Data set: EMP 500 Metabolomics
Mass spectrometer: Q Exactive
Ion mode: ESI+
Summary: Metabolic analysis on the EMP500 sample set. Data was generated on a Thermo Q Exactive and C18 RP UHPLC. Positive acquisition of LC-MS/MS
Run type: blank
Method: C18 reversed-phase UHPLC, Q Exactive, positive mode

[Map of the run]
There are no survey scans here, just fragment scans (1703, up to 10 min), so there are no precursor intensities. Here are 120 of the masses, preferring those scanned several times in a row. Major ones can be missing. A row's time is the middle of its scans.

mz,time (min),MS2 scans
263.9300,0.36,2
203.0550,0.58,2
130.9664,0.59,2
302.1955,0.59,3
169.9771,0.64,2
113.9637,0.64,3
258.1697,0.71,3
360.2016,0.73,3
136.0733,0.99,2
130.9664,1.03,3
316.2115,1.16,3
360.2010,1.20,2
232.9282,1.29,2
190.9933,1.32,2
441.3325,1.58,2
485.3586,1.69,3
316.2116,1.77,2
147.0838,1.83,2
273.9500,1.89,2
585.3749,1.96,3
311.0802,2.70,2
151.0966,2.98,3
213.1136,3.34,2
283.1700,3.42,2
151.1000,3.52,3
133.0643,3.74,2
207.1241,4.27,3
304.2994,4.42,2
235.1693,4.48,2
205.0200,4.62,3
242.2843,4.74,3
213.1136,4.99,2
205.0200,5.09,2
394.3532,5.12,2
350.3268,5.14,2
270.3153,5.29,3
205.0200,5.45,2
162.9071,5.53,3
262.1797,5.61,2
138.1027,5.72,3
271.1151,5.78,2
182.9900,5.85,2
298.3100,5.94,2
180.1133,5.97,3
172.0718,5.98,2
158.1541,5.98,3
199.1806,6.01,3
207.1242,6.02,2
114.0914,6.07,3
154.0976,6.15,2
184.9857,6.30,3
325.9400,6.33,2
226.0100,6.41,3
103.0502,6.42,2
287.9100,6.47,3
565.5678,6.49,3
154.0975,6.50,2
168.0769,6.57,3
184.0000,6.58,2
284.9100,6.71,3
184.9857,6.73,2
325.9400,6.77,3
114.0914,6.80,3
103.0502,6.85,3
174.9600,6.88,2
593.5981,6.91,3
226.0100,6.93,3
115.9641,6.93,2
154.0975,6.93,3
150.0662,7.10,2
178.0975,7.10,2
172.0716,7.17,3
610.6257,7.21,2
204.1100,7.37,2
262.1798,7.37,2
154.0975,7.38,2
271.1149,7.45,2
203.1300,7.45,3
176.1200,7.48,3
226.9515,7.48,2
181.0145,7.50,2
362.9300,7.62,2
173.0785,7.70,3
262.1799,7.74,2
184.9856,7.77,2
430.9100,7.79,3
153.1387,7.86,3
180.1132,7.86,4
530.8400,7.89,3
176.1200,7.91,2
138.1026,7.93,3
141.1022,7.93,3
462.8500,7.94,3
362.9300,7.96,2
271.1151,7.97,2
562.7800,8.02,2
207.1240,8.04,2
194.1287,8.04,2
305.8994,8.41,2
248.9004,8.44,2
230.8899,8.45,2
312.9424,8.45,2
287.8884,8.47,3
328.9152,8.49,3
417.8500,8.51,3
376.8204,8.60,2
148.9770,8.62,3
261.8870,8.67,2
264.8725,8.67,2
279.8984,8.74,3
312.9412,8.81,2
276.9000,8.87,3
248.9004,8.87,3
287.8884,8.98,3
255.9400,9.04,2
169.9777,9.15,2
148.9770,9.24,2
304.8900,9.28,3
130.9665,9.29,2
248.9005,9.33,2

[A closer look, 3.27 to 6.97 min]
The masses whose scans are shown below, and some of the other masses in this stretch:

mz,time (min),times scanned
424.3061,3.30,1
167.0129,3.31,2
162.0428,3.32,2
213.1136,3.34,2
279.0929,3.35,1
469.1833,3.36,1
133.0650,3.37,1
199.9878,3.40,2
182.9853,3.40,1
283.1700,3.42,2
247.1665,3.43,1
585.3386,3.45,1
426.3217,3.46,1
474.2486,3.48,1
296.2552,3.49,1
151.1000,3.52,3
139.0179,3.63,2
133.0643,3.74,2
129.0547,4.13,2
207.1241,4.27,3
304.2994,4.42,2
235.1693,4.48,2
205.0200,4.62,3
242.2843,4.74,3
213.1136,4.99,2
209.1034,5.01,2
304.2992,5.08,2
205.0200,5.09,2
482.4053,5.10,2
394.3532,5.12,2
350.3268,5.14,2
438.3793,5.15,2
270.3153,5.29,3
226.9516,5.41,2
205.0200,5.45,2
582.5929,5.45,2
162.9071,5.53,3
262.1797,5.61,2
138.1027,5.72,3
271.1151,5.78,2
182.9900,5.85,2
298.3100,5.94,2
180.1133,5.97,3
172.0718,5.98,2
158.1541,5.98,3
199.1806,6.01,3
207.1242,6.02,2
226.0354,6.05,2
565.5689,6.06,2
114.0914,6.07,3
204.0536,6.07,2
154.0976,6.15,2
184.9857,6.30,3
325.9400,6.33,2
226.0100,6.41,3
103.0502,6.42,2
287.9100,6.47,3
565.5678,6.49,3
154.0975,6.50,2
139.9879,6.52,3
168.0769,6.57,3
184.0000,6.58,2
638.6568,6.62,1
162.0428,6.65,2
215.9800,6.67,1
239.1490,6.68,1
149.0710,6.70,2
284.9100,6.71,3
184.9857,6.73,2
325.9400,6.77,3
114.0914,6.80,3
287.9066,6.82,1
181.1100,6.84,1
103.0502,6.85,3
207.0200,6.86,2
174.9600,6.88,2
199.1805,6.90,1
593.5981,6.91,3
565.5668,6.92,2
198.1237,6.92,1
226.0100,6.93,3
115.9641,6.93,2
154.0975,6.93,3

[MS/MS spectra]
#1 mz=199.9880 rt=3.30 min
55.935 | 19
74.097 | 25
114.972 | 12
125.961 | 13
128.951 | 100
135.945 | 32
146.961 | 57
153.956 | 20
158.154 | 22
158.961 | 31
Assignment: Likely inorganic or metal-containing ion.

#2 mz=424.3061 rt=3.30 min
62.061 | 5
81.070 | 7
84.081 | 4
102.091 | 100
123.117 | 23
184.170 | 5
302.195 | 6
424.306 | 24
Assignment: Ion C24H42NO5+, likely [M+H]+ of C24H41NO5; structure open.
Annotated peaks: 424.306 = C24H42NO5+ precursor | 302.195 = C15H28NO5+ | 184.170 = C11H22NO+ | 123.117 = C9H15+ | 102.091 = C5H12NO+ | 84.081 = C5H10N+ | 81.070 = C6H9+ | 62.061 = C2H8NO+

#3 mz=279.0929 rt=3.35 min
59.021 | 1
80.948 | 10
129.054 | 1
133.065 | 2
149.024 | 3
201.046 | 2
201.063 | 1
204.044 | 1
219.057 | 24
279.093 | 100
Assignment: Best ion formula, uncertain: C18H16OP+.

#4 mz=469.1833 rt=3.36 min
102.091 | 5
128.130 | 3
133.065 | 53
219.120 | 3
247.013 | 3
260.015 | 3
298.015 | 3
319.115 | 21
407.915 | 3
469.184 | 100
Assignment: Best ion formula, uncertain: C24H30NaO8+.
Annotated peaks: 469.184 = C24H30NaO8+ precursor | 319.115 = C15H20NaO6+ | 133.065 = C9H9O+

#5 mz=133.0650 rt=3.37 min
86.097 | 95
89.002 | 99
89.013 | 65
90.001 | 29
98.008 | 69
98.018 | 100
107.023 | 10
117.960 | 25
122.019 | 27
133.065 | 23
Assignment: Fragments with one fitting formula: 86.097 C5H12N+.

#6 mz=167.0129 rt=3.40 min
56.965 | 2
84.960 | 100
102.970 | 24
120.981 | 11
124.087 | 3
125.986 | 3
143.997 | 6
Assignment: Likely inorganic or metal-containing ion.

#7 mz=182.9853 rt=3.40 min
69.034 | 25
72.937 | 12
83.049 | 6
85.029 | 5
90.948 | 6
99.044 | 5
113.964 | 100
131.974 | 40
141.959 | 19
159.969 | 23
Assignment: Likely inorganic or metal-containing ion.

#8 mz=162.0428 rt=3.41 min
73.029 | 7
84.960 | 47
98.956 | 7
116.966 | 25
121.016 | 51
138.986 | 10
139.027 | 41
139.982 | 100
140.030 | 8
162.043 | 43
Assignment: Unknown.

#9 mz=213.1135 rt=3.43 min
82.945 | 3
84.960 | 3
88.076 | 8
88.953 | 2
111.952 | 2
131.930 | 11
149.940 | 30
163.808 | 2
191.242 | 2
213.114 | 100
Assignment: Likely inorganic or metal-containing ion.

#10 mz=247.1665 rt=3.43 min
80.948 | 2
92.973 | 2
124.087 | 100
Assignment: Ion formula C12H19N6+; adduct and structure open. This scan alone may not settle the call.
Annotated peaks: 124.087 = C6H10N3+

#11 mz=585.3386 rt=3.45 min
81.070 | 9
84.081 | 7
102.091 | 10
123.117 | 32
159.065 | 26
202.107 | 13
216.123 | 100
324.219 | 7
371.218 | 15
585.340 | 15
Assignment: Best ion formula, uncertain: C29H49N2O10+.
Annotated peaks: 585.340 = C29H49N2O10+ precursor | 371.218 = C18H31N2O6+ | 324.219 = C18H30NO4+ | 216.123 = C10H18NO4+ | 202.107 = C9H16NO4+ | 159.065 = C7H11O4+ | 123.117 = C9H15+ | 102.091 = C5H12NO+ | 84.081 = C5H10N+ | 81.070 = C6H9+

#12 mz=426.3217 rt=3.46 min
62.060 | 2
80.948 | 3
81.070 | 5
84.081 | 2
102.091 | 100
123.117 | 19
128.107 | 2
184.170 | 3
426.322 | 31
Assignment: Ion C24H44NO5+, likely [M+H]+ of C24H43NO5; structure open.
Annotated peaks: 426.322 = C24H44NO5+ precursor | 123.117 = C9H15+ | 102.091 = C5H12NO+ | 81.070 = C6H9+

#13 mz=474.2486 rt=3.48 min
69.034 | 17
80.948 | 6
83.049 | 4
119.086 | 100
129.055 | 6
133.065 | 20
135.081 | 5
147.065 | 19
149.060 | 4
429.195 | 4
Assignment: Tentative formulas, best first: C26H36NO7+, score 0.54; C19H41NO10P+, score 0.14. If C26H36NO7+: fragments: 149.060 C9H9O2+, 147.065 C6H11O4+, 135.081 C9H11O+, 133.065 C9H9O+, 129.055 C6H9O3+, 119.086 C9H11+, 69.034 C4H5O+.

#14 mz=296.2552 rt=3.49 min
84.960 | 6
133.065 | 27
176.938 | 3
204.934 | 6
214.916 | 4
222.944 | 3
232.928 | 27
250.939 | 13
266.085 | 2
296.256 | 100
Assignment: Ion formula C16H35NNaO2+; adduct and structure open. This ion alone may not settle the call.

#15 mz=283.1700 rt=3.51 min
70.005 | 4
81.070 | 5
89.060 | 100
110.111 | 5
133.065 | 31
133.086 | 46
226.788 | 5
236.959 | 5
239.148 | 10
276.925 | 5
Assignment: Best ion formula, uncertain: C19H23O2+. This ion alone may not settle the call.
Annotated peaks: 133.065 = C9H9O+ | 81.070 = C6H9+

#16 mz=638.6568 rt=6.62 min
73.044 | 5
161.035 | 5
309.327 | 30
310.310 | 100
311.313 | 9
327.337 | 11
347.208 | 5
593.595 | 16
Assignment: Tentative formulas, best first: C40H84N3O2+, score 0.09.

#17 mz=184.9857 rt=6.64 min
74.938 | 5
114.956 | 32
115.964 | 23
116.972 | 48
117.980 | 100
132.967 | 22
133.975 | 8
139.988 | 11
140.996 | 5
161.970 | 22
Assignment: Likely inorganic or metal-containing ion.

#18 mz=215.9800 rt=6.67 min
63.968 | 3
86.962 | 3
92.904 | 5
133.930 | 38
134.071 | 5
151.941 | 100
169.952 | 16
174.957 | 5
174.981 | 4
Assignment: Likely inorganic or metal-containing ion.

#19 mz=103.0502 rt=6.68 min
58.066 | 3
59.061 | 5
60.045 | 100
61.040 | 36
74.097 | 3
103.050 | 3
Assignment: Likely Acetylurea, CC(=O)NC(N)=O (C3H6N2O2, [M+H]+).
Annotated peaks: 103.050 = C3H7N2O2+ precursor | 60.045 = C2H6NO+ | 59.061 = C2H7N2+
Possible structures for C3H6N2O2 [M+H]+ (probability): Acetylurea, CC(=O)NC(N)=O 80% | not listed 20%

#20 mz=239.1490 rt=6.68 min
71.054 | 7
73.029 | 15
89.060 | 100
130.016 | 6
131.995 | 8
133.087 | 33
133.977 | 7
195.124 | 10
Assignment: Likely pentaethylene glycol, OCCOCCOCCOCCOCCO (C10H22O6, [M+H]+).
Annotated peaks: 195.124 = C8H19O5+ | 133.087 = C6H13O3+ | 89.060 = C4H9O2+ | 73.029 = C3H5O2+
Possible structures for C10H22O6 [M+H]+ (probability): pentaethylene glycol, OCCOCCOCCOCCOCCO 85% | not listed 15%

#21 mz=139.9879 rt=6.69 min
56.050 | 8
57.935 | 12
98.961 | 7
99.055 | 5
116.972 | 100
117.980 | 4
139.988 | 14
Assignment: Likely inorganic or metal-containing ion. This scan alone may not settle the call.

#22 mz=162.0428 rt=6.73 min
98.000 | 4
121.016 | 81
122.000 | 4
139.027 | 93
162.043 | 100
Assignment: Likely calcium adduct ion: CaC2H10N4O2+.

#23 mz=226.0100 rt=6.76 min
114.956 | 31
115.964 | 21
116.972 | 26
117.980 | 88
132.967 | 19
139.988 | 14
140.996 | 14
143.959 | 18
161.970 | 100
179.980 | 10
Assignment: Likely inorganic or metal-containing ion.

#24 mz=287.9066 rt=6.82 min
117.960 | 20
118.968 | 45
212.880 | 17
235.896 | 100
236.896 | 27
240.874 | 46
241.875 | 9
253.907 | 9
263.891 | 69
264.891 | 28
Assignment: Likely inorganic or metal-containing ion.

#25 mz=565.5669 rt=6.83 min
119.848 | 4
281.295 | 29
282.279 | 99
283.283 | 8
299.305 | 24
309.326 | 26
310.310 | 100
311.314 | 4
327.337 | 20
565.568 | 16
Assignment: [M+H]+ of C36H72N2O2; probably N-[2-(hexadecanoylamino)ethyl]octadecanamide, CCCCCCCCCCCCCCCCCC(=O)NCCNC(=O)CCCCCCCCCCCCCCC or a near isomer.
Annotated peaks: 565.568 = C36H73N2O2+ precursor | 327.337 = C20H43N2O+ | 310.310 = C20H40NO+ | 309.326 = C20H41N2+ | 299.305 = C18H39N2O+ | 282.279 = C18H36NO+ | 281.295 = C18H37N2+

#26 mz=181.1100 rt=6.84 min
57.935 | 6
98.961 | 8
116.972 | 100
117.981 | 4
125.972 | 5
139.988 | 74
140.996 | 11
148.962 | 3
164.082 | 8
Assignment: Best ion formula, uncertain: C8H13N4O+. This spectrum alone may not be enough to confirm it. Much of the strong signal is not assigned to this ion.

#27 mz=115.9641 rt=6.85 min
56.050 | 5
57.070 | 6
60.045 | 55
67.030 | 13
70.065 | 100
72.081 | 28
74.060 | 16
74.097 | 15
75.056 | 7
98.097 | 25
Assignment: No annotation.

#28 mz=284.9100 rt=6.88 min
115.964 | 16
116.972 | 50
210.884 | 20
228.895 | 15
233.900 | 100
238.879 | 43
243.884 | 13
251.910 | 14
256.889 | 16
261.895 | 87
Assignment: Likely inorganic or metal-containing ion.

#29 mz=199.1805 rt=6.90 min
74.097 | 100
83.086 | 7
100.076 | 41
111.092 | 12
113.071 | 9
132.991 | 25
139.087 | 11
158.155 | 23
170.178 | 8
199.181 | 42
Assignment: Ion C11H23N2O+, likely [M+H]+ of C11H22N2O; structure open.
Annotated peaks: 199.181 = C11H23N2O+ precursor | 158.155 = C9H20NO+ | 113.071 = C5H9N2O+ | 111.092 = C6H11N2+ | 100.076 = C5H10NO+ | 83.086 = C6H11+ | 74.097 = C4H12N+
Possible structures for C11H22N2O [M+H]+ (probability): 3-cyclohexyl-1,1-diethylurea, CCN(CC)C(=O)NC1CCCCC1 36% | not listed 64%

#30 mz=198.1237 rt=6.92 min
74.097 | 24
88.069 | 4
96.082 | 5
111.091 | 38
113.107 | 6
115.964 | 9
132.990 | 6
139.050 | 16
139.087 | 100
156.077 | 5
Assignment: Best ion formula, uncertain: C9H16N3O2+.
Annotated peaks: 156.077 = C6H10N3O2+ | 139.087 = C7H11N2O+ | 139.050 = C6H7N2O2+ | 113.107 = C6H13N2+ | 111.091 = C6H11N2+ | 96.082 = C6H10N+ | 74.097 = C4H12N+

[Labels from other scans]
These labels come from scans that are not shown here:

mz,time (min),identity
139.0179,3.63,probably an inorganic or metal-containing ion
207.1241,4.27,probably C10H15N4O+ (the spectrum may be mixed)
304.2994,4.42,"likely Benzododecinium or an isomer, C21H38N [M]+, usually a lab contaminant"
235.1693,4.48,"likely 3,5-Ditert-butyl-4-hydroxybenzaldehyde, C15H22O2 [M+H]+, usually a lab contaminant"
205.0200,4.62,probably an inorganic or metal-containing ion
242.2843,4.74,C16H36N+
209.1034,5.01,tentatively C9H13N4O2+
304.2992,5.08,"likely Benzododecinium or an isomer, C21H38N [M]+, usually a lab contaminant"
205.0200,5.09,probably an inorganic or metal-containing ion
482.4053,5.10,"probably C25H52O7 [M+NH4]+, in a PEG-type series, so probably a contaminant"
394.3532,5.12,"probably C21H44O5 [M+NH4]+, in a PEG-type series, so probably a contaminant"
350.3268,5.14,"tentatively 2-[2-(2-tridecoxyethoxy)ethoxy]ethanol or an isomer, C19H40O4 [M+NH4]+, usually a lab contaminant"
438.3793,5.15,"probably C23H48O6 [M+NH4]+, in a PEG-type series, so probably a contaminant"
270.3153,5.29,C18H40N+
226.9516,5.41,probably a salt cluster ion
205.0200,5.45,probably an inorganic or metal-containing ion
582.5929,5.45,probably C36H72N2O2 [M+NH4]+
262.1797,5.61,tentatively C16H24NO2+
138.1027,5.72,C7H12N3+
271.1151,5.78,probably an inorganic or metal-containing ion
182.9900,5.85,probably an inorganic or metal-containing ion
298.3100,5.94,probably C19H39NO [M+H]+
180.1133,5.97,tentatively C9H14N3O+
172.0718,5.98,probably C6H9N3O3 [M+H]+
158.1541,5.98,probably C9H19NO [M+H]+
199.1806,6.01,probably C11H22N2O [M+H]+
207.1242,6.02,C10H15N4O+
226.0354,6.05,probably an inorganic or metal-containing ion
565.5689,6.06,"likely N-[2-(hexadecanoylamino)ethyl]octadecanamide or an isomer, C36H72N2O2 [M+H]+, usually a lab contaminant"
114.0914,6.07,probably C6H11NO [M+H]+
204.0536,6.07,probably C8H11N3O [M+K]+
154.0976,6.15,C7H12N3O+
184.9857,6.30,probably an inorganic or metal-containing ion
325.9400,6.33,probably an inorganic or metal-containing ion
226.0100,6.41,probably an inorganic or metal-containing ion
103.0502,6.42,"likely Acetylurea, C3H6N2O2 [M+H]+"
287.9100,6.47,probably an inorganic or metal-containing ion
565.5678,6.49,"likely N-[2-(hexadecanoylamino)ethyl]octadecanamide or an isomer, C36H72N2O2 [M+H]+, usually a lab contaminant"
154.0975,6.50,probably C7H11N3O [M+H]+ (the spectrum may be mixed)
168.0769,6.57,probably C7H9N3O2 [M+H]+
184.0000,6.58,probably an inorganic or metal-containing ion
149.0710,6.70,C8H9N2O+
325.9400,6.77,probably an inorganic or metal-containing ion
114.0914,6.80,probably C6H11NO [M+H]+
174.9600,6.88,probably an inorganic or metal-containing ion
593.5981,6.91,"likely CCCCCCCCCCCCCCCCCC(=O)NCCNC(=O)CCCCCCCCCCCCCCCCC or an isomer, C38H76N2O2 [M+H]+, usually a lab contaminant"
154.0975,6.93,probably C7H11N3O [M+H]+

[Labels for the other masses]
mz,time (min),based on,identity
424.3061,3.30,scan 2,probably C24H41NO5 [M+H]+
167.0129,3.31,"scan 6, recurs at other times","probably an inorganic or metal-containing ion (perhaps background, or a peak's tail)"
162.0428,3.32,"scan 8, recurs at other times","unknown (perhaps background, or a peak's tail)"
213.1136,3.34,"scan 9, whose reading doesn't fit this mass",unknown
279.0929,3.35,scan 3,tentatively C18H16OP+
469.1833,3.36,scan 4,tentatively C24H30NaO8+
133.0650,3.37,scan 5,unknown
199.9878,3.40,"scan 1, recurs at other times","probably an inorganic or metal-containing ion (perhaps background, or a peak's tail)"
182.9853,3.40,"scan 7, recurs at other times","probably an inorganic or metal-containing ion (perhaps background, or a peak's tail)"
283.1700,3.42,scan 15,tentatively C19H23O2+
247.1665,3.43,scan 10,probably C12H19N6+
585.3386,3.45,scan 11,tentatively C29H49N2O10+
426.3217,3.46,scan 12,probably C24H43NO5 [M+H]+
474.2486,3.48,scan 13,unknown
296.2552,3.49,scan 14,probably C16H35NNaO2+
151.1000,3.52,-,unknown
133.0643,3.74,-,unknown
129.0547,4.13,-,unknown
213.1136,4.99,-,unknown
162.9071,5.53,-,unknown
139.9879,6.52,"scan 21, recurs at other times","probably an inorganic or metal-containing ion (perhaps background, or a peak's tail)"
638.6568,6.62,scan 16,unknown
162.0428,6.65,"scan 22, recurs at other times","probably a calcium adduct ion (perhaps background, or a peak's tail)"
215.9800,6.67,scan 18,probably an inorganic or metal-containing ion
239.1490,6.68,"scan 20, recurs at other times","likely pentaethylene glycol, C10H22O6 [M+H]+, usually a lab contaminant (perhaps background, or a peak's tail)"
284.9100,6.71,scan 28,probably an inorganic or metal-containing ion
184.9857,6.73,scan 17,probably an inorganic or metal-containing ion
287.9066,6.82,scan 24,probably an inorganic or metal-containing ion
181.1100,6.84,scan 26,tentatively C8H13N4O+ (the spectrum may be mixed)
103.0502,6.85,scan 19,"likely Acetylurea, C3H6N2O2 [M+H]+"
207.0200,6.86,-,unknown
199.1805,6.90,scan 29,probably C11H22N2O [M+H]+
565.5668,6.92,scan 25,"likely N-[2-(hexadecanoylamino)ethyl]octadecanamide or an isomer, C36H72N2O2 [M+H]+, usually a lab contaminant"
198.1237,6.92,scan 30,tentatively C9H16N3O2+
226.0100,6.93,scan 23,probably an inorganic or metal-containing ion
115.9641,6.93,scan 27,unknown